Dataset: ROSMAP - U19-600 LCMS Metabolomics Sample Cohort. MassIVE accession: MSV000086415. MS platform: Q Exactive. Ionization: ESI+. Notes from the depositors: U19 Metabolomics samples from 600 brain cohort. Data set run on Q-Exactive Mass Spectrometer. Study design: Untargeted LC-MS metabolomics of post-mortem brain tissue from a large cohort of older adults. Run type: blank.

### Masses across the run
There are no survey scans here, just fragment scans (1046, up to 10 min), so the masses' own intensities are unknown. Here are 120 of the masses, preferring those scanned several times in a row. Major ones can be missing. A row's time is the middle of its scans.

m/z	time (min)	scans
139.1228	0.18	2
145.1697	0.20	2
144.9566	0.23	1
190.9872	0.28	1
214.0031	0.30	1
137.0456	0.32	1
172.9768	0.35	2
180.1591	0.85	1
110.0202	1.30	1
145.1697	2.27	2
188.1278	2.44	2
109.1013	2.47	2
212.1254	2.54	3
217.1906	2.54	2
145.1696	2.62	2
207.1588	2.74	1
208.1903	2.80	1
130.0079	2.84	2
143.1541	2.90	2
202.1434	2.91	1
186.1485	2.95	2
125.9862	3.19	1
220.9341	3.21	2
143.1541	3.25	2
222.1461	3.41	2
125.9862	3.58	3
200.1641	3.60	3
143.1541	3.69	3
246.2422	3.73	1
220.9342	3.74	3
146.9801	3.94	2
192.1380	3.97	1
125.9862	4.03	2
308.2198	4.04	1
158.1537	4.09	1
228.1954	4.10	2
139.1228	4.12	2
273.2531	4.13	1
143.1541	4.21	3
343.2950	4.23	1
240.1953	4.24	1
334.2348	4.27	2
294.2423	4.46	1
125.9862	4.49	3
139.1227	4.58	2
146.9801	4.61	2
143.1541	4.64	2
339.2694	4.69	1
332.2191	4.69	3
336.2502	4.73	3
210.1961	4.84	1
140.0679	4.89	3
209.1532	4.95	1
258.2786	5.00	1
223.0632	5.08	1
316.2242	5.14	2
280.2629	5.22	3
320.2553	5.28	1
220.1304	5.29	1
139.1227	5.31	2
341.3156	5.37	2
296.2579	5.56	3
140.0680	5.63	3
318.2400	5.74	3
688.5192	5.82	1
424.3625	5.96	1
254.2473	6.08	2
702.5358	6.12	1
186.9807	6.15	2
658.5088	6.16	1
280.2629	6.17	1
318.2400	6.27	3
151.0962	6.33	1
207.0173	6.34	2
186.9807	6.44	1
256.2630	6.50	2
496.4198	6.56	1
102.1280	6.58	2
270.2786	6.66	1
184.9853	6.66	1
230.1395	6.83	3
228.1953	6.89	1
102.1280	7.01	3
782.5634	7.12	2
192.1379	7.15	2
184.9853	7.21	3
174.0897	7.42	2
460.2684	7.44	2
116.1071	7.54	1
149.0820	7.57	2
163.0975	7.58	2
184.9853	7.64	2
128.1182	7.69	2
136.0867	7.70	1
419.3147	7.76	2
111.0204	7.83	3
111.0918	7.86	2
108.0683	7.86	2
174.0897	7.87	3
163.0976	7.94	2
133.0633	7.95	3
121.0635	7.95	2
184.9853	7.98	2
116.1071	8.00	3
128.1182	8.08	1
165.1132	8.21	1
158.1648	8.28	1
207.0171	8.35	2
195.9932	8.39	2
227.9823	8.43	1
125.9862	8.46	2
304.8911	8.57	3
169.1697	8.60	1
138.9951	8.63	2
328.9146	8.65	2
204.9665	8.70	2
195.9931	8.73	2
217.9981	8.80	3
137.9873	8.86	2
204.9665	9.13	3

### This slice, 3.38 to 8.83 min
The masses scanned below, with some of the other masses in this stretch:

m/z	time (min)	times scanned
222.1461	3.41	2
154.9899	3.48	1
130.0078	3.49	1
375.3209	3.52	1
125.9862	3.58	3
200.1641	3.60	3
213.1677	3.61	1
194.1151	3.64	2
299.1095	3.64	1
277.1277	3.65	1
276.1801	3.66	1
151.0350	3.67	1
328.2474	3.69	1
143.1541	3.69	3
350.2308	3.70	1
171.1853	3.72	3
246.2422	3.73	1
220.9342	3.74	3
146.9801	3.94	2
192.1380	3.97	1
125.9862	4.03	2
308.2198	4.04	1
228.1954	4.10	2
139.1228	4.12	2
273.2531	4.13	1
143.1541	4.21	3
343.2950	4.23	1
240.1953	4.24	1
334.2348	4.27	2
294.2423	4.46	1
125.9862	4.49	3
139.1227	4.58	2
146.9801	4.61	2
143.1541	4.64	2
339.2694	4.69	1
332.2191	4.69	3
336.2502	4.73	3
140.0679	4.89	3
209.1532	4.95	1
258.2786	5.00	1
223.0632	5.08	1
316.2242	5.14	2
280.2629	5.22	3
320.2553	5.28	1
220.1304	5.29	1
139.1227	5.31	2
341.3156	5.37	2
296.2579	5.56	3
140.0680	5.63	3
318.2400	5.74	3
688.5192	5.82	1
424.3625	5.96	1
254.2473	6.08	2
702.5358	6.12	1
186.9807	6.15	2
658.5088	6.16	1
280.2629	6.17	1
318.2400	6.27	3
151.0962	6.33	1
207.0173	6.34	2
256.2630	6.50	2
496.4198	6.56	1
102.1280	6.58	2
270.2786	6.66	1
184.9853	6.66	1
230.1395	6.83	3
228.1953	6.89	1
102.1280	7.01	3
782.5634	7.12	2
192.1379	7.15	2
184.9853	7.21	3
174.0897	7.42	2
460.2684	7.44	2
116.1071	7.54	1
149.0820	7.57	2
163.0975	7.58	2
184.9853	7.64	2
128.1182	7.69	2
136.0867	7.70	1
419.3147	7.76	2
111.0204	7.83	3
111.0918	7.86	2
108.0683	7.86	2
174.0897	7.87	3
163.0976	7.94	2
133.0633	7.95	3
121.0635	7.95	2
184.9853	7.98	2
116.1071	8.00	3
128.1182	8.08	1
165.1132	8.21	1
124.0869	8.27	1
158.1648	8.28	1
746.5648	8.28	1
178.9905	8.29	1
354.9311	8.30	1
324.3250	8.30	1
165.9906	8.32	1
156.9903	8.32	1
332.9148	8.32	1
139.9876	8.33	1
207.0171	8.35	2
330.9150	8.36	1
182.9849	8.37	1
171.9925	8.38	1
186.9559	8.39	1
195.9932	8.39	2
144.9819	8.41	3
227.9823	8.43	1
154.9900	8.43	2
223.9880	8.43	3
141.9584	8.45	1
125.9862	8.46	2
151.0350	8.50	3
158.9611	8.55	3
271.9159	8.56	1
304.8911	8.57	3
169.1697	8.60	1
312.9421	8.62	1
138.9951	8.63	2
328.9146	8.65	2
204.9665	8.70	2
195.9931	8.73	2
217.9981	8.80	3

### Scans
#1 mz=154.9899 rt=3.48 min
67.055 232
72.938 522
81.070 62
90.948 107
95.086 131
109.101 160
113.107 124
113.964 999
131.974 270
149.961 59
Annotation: Probably not a sample metabolite as such: iron adduct ion, FeC4H7N2O+. Confidence 0.94.

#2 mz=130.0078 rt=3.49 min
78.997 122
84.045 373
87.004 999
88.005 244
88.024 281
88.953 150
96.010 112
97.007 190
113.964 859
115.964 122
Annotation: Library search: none. Formula: undetermined.

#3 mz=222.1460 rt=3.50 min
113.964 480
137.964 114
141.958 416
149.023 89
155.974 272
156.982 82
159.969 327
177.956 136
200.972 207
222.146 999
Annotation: The ion is C11H21NNaO2+. Another ion of the same compound would help confirm this. Much of the strong signal is not assigned to this ion.

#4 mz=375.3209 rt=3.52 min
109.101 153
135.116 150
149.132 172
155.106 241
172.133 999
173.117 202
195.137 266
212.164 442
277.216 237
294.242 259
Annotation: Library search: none. Formula: undetermined.

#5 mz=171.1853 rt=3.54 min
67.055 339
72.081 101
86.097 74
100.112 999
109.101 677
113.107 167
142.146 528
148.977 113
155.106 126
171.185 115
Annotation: Likely formula C10H22N2 ([M+H]+, ion C10H23N2+). Confidence 0.85.
Annotated peaks:
171.185: C10H23N2+ (precursor)
113.107: C6H13N2+
100.112: C6H14N+
86.097: C5H12N+
72.081: C4H10N+
67.055: C5H7+

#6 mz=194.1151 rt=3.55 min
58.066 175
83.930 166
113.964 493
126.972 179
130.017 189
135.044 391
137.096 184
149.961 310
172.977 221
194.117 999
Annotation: Likely inorganic or metal-containing ion. A better scan would help confirm this. Confidence 0.78.

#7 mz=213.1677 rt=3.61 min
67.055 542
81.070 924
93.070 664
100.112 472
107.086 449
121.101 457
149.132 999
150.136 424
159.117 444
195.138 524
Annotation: The ion is C12H22NO2+. The selected precursor is its M+1 isotope peak. Confidence 0.98.

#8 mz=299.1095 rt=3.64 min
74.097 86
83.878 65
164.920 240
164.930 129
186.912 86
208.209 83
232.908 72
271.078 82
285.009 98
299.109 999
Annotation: Best ion formula, uncertain: C12H20NaO7+. A better scan would help confirm this.

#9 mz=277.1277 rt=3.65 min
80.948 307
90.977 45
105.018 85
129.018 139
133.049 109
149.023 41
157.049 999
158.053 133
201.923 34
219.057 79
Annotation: [M+H]+ of C12H20O7, probably Triethyl citrate, CCOC(=O)CC(O)(CC(=O)OCC)C(=O)OCC. Confidence 0.84.
Candidates for C12H20O7 [M+H]+, with the chance of each:
84% Triethyl citrate, CCOC(=O)CC(O)(CC(=O)OCC)C(=O)OCC
16% other
Annotated peaks:
157.049: C7H9O4+
149.023: C8H5O3+
133.049: C5H9O4+
129.018: C5H5O4+
105.018: C3H5O4+

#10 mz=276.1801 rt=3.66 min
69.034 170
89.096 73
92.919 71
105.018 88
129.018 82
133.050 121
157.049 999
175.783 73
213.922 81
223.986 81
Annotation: Best ion formula, uncertain: C13H26NO5+. A better scan would help confirm this. Much of the strong signal is not assigned to this ion.

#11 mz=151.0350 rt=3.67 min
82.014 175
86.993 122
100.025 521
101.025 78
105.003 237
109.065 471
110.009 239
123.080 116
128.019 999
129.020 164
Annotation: Probably not a sample metabolite as such: magnesium adduct ion, MgC5H7N2O2+. Confidence 0.79.

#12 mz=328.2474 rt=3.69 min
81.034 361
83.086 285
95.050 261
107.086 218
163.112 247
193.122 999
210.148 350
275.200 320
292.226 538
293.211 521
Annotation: Best ion formula, uncertain: C18H34NO4+. Confidence 0.84.
Annotated peaks:
293.211: C18H29O3+
210.148: C12H20NO2+
163.112: C11H15O+
107.086: C8H11+
95.050: C6H7O+
83.086: C6H11+
81.034: C5H5O+

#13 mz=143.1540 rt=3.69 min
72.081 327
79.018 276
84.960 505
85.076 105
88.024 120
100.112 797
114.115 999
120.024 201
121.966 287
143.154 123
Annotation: Likely formula C8H18N2 ([M+H]+, ion C8H19N2+). Confidence 0.74.
Annotated peaks:
143.154: C8H19N2+ (precursor)
100.112: C6H14N+
85.076: C4H9N2+
72.081: C4H10N+

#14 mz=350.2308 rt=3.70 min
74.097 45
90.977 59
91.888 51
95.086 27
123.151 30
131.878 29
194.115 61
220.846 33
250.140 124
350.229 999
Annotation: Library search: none. Formula: undetermined.

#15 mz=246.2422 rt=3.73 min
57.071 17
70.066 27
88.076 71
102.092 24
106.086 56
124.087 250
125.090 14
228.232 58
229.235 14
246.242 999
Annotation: The ion is C14H32NO2+.

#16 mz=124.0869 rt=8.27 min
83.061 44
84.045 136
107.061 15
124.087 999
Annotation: The ion is C6H10N3+.

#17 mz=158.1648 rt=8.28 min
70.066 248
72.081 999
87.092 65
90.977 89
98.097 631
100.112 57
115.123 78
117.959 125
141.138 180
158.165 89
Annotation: Tentatively 1,4,7-Triazacycloundecane, C1CCNCCNCCNC1 (C8H19N3, [M+H]+). Confidence 0.50. Likely class: Organonitrogen compounds.
Candidates for C8H19N3 [M+H]+, with the chance of each:
50% 1,4,7-Triazacycloundecane, C1CCNCCNCCNC1
5% 1,4,8-triazacycloundecane, C1CNCCCNCCNC1
45% other
Annotated peaks:
158.165: C8H20N3+ (precursor)
141.138: C8H17N2+
115.123: C6H15N2+
100.112: C6H14N+
98.097: C6H12N+
87.092: C4H11N2+
72.081: C4H10N+
70.066: C4H8N+

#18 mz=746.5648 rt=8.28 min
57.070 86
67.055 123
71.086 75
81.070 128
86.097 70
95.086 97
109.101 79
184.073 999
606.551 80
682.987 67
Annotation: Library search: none. Formula: undetermined.

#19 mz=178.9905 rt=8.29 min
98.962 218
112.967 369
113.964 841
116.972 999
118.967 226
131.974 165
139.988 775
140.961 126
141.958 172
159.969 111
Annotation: Likely inorganic or metal-containing ion. Confidence 0.80.

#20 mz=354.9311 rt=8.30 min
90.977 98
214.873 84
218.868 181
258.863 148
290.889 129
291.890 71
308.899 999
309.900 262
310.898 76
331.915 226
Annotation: Likely inorganic or metal-containing ion. Confidence 0.80.

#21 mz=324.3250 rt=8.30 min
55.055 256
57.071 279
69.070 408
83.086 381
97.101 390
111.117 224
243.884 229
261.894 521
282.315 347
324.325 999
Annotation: Best ion formula, uncertain: C21H42NO+. Confidence 0.84.
Candidates for C21H41NO [M+H]+, with the chance of each:
11% CCCCCCCCC=CCCCCCCCCCNC(C)=O (in silico)
89% other
Annotated peaks:
324.325: C21H42NO+ (precursor)
282.315: C19H40N+
111.117: C8H15+
97.101: C7H13+
83.086: C6H11+
69.070: C5H9+
57.071: C4H9+
55.055: C4H7+

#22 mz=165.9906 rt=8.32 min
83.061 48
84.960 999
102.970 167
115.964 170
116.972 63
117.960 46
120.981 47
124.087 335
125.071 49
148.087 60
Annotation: Likely inorganic or metal-containing ion. A better scan would help confirm this. Confidence 0.78.

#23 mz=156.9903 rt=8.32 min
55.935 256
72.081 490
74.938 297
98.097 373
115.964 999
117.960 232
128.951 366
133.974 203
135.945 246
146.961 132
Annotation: Likely inorganic or metal-containing ion. A better scan would help confirm this. Confidence 0.78.

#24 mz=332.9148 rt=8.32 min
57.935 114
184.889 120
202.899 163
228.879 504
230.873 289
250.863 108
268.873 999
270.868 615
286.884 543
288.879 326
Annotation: Likely inorganic or metal-containing ion. Confidence 0.80.

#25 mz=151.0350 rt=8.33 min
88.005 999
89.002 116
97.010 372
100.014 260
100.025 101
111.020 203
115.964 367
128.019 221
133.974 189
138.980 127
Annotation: Probably not a sample metabolite as such: magnesium adduct ion, MgC5H7N2O2+. A better scan would help confirm this. Confidence 0.77.

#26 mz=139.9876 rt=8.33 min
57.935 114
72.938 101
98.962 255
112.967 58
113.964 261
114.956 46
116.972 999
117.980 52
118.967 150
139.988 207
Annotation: Likely inorganic or metal-containing ion. Confidence 0.80.

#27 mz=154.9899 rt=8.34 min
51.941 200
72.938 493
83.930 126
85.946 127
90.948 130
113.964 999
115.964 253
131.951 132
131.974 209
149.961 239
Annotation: Likely inorganic or metal-containing ion. Confidence 0.80.

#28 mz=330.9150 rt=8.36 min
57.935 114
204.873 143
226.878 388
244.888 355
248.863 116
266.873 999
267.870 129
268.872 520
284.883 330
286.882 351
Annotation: Likely inorganic or metal-containing ion. Confidence 0.80.

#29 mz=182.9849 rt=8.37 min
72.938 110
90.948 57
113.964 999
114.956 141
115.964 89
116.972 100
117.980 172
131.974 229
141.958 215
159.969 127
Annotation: Likely inorganic or metal-containing ion. Confidence 0.80.

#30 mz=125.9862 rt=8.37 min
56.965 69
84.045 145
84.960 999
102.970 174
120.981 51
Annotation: Probably not a sample metabolite as such: calcium adduct ion, CaC3H4NO2+. Confidence 0.65.

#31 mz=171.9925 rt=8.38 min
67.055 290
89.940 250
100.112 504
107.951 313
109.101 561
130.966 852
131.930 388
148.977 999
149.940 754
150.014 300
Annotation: Probably not a sample metabolite as such: iron adduct ion, FeC4H8N2O2+. Confidence 0.95.

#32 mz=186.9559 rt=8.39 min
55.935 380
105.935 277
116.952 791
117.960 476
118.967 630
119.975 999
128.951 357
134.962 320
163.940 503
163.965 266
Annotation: Likely inorganic or metal-containing ion. Confidence 0.80.

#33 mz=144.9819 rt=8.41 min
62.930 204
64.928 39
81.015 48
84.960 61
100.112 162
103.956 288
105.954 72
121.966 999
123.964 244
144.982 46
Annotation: Likely inorganic or metal-containing ion. Confidence 0.80.

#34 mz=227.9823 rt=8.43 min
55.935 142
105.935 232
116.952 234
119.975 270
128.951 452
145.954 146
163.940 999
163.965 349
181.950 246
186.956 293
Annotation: Likely inorganic or metal-containing ion. Confidence 0.80.

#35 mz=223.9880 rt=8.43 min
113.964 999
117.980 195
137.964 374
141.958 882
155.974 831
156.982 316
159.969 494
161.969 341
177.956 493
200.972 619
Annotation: Likely inorganic or metal-containing ion. Confidence 0.80.

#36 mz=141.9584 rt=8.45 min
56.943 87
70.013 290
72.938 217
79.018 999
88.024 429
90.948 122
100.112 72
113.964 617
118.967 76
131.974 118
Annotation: Likely inorganic or metal-containing ion. Confidence 0.80.

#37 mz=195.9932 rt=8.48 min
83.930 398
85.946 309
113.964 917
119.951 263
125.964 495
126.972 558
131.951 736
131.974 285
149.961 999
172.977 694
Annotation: Likely inorganic or metal-containing ion. Confidence 0.80.

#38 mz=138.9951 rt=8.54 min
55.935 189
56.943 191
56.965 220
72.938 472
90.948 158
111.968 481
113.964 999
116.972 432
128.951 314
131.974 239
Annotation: Likely inorganic or metal-containing ion. Confidence 0.80.

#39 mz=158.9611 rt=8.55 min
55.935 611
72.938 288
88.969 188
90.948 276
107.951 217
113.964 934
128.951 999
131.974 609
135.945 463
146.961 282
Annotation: Likely inorganic or metal-containing ion. Confidence 0.80.

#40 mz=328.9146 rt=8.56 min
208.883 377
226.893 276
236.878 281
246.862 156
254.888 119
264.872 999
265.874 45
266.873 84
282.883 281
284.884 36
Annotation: Likely inorganic or metal-containing ion. Confidence 0.80.

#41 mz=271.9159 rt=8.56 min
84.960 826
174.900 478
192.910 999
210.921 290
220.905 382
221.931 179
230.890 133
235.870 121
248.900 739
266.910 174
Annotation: Likely inorganic or metal-containing ion. Confidence 0.80.

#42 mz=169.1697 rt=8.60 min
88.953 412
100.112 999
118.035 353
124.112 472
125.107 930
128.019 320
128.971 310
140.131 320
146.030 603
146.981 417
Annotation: Best ion formula, uncertain: C10H21N2+. This spectrum alone may not be enough to confirm it. Much of the strong signal is not assigned to this ion.

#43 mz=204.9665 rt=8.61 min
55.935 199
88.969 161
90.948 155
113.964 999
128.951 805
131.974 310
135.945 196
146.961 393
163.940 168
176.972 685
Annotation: Likely inorganic or metal-containing ion. Confidence 0.80.

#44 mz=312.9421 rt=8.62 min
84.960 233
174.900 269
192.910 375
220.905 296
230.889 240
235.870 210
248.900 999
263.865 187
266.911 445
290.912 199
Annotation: Likely inorganic or metal-containing ion. Confidence 0.80.

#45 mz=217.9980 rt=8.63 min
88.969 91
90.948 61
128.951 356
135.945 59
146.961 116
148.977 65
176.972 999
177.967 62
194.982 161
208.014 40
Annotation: Likely inorganic or metal-containing ion. Confidence 0.80.

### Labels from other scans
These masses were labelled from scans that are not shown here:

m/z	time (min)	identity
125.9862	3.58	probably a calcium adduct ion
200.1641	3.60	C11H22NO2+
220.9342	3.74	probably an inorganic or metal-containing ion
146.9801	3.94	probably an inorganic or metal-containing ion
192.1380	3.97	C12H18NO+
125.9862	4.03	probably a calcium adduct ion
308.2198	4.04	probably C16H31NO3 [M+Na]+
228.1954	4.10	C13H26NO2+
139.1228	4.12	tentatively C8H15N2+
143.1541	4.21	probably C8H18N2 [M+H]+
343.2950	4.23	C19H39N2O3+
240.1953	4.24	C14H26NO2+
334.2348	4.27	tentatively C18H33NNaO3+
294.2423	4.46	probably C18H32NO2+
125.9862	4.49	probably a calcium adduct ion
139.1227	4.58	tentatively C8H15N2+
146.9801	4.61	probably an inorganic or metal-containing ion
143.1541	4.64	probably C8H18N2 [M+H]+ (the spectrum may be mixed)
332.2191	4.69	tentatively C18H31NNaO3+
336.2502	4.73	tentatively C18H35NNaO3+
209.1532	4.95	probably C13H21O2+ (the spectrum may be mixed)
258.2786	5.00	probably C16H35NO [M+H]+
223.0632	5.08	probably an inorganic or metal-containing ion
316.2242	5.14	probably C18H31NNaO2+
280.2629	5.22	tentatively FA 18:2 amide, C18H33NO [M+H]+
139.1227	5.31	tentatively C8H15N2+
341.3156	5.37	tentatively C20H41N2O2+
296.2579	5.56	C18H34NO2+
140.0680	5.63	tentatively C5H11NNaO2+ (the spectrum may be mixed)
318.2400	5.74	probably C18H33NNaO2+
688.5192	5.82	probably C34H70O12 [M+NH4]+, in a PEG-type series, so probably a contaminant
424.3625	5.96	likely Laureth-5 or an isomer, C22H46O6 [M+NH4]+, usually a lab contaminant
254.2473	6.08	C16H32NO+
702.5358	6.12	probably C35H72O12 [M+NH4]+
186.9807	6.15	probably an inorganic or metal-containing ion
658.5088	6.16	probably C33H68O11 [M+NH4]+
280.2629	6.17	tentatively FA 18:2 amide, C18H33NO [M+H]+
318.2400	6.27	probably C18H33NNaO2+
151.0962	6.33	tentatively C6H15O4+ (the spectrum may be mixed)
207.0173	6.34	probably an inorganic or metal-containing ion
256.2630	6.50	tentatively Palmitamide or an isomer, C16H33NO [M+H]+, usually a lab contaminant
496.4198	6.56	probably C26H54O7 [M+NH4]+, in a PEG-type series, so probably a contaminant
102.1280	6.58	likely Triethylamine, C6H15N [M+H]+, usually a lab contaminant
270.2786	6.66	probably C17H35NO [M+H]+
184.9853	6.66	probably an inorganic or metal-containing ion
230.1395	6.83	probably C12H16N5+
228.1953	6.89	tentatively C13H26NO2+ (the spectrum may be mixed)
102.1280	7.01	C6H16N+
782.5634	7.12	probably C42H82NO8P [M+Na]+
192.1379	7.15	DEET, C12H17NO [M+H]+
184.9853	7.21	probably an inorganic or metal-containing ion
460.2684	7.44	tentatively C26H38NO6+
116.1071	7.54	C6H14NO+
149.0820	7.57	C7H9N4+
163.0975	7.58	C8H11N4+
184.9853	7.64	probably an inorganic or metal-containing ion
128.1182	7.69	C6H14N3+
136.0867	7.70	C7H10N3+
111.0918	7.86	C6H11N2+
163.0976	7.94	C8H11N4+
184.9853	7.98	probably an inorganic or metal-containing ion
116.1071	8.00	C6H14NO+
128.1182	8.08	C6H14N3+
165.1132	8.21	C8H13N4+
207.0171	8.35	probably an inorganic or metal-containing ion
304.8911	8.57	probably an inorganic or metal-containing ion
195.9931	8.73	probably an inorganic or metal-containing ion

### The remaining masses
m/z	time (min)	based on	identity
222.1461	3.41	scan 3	probably C11H21NNaO2+ (the spectrum may be mixed)
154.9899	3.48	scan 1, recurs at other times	probably an iron adduct ion (perhaps background, or a peak's tail)
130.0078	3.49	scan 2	unlabelled
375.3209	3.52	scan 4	unlabelled
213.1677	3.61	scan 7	perhaps an isotope peak of C12H22NO2+
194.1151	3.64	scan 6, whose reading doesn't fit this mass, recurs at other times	unlabelled (perhaps background, or a peak's tail)
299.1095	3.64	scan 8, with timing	probably [M+Na]+ of the molecule that gives 277.1277 (likely Triethyl citrate), usually a lab contaminant
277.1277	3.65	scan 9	likely Triethyl citrate, C12H20O7 [M+H]+, usually a lab contaminant
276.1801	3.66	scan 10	tentatively C13H26NO5+ (the spectrum may be mixed)
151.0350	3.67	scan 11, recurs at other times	probably a magnesium adduct ion (perhaps background, or a peak's tail)
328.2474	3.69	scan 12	tentatively C18H34NO4+
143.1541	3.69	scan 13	probably C8H18N2 [M+H]+
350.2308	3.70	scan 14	unlabelled
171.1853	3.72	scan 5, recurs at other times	probably C10H22N2 [M+H]+ (perhaps background, or a peak's tail)
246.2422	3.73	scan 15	probably C14H32NO2+
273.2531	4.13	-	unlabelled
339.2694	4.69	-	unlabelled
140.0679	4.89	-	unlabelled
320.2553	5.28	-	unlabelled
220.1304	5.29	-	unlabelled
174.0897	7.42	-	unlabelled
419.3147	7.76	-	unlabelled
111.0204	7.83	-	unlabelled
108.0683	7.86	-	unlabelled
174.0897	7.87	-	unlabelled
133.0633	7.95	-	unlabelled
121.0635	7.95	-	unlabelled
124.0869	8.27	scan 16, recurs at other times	probably C6H10N3+ (perhaps background, or a peak's tail)
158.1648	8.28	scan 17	tentatively 1,4,7-Triazacycloundecane, C8H19N3 [M+H]+
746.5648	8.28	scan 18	unlabelled
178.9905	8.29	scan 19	probably an inorganic or metal-containing ion
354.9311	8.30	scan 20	probably an inorganic or metal-containing ion
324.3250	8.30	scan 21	tentatively C21H42NO+
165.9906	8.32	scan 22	probably an inorganic or metal-containing ion
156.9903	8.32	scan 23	probably an inorganic or metal-containing ion
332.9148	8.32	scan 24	probably an inorganic or metal-containing ion
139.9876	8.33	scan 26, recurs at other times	probably an inorganic or metal-containing ion (perhaps background, or a peak's tail)
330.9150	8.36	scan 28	probably an inorganic or metal-containing ion
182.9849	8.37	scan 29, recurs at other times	probably an inorganic or metal-containing ion (perhaps background, or a peak's tail)
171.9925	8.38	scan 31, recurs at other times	probably an iron adduct ion (perhaps background, or a peak's tail)
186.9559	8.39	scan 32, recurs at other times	probably an inorganic or metal-containing ion (perhaps background, or a peak's tail)
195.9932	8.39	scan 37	probably an inorganic or metal-containing ion
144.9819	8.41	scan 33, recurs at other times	probably an inorganic or metal-containing ion (perhaps background, or a peak's tail)
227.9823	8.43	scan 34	probably an inorganic or metal-containing ion
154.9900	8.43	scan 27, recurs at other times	probably an inorganic or metal-containing ion (perhaps background, or a peak's tail)
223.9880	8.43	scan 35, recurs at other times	probably an inorganic or metal-containing ion (perhaps background, or a peak's tail)
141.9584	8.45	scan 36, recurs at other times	probably an inorganic or metal-containing ion (perhaps background, or a peak's tail)
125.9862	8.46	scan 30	probably a calcium adduct ion
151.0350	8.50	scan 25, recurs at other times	probably a magnesium adduct ion (perhaps background, or a peak's tail)
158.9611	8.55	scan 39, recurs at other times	probably an inorganic or metal-containing ion (perhaps background, or a peak's tail)
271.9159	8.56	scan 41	probably an inorganic or metal-containing ion
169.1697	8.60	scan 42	tentatively C10H21N2+ (the spectrum may be mixed)
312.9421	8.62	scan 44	probably an inorganic or metal-containing ion
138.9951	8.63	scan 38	probably an inorganic or metal-containing ion
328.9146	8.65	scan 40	probably an inorganic or metal-containing ion
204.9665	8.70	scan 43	probably an inorganic or metal-containing ion
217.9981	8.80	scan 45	probably an inorganic or metal-containing ion

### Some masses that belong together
- At 3.65 min, 2 masses probably come from one molecule, likely Triethyl citrate (C12H20O7), usually a lab contaminant: 277.1277 [M+H]+ and 299.1095 [M+Na]+.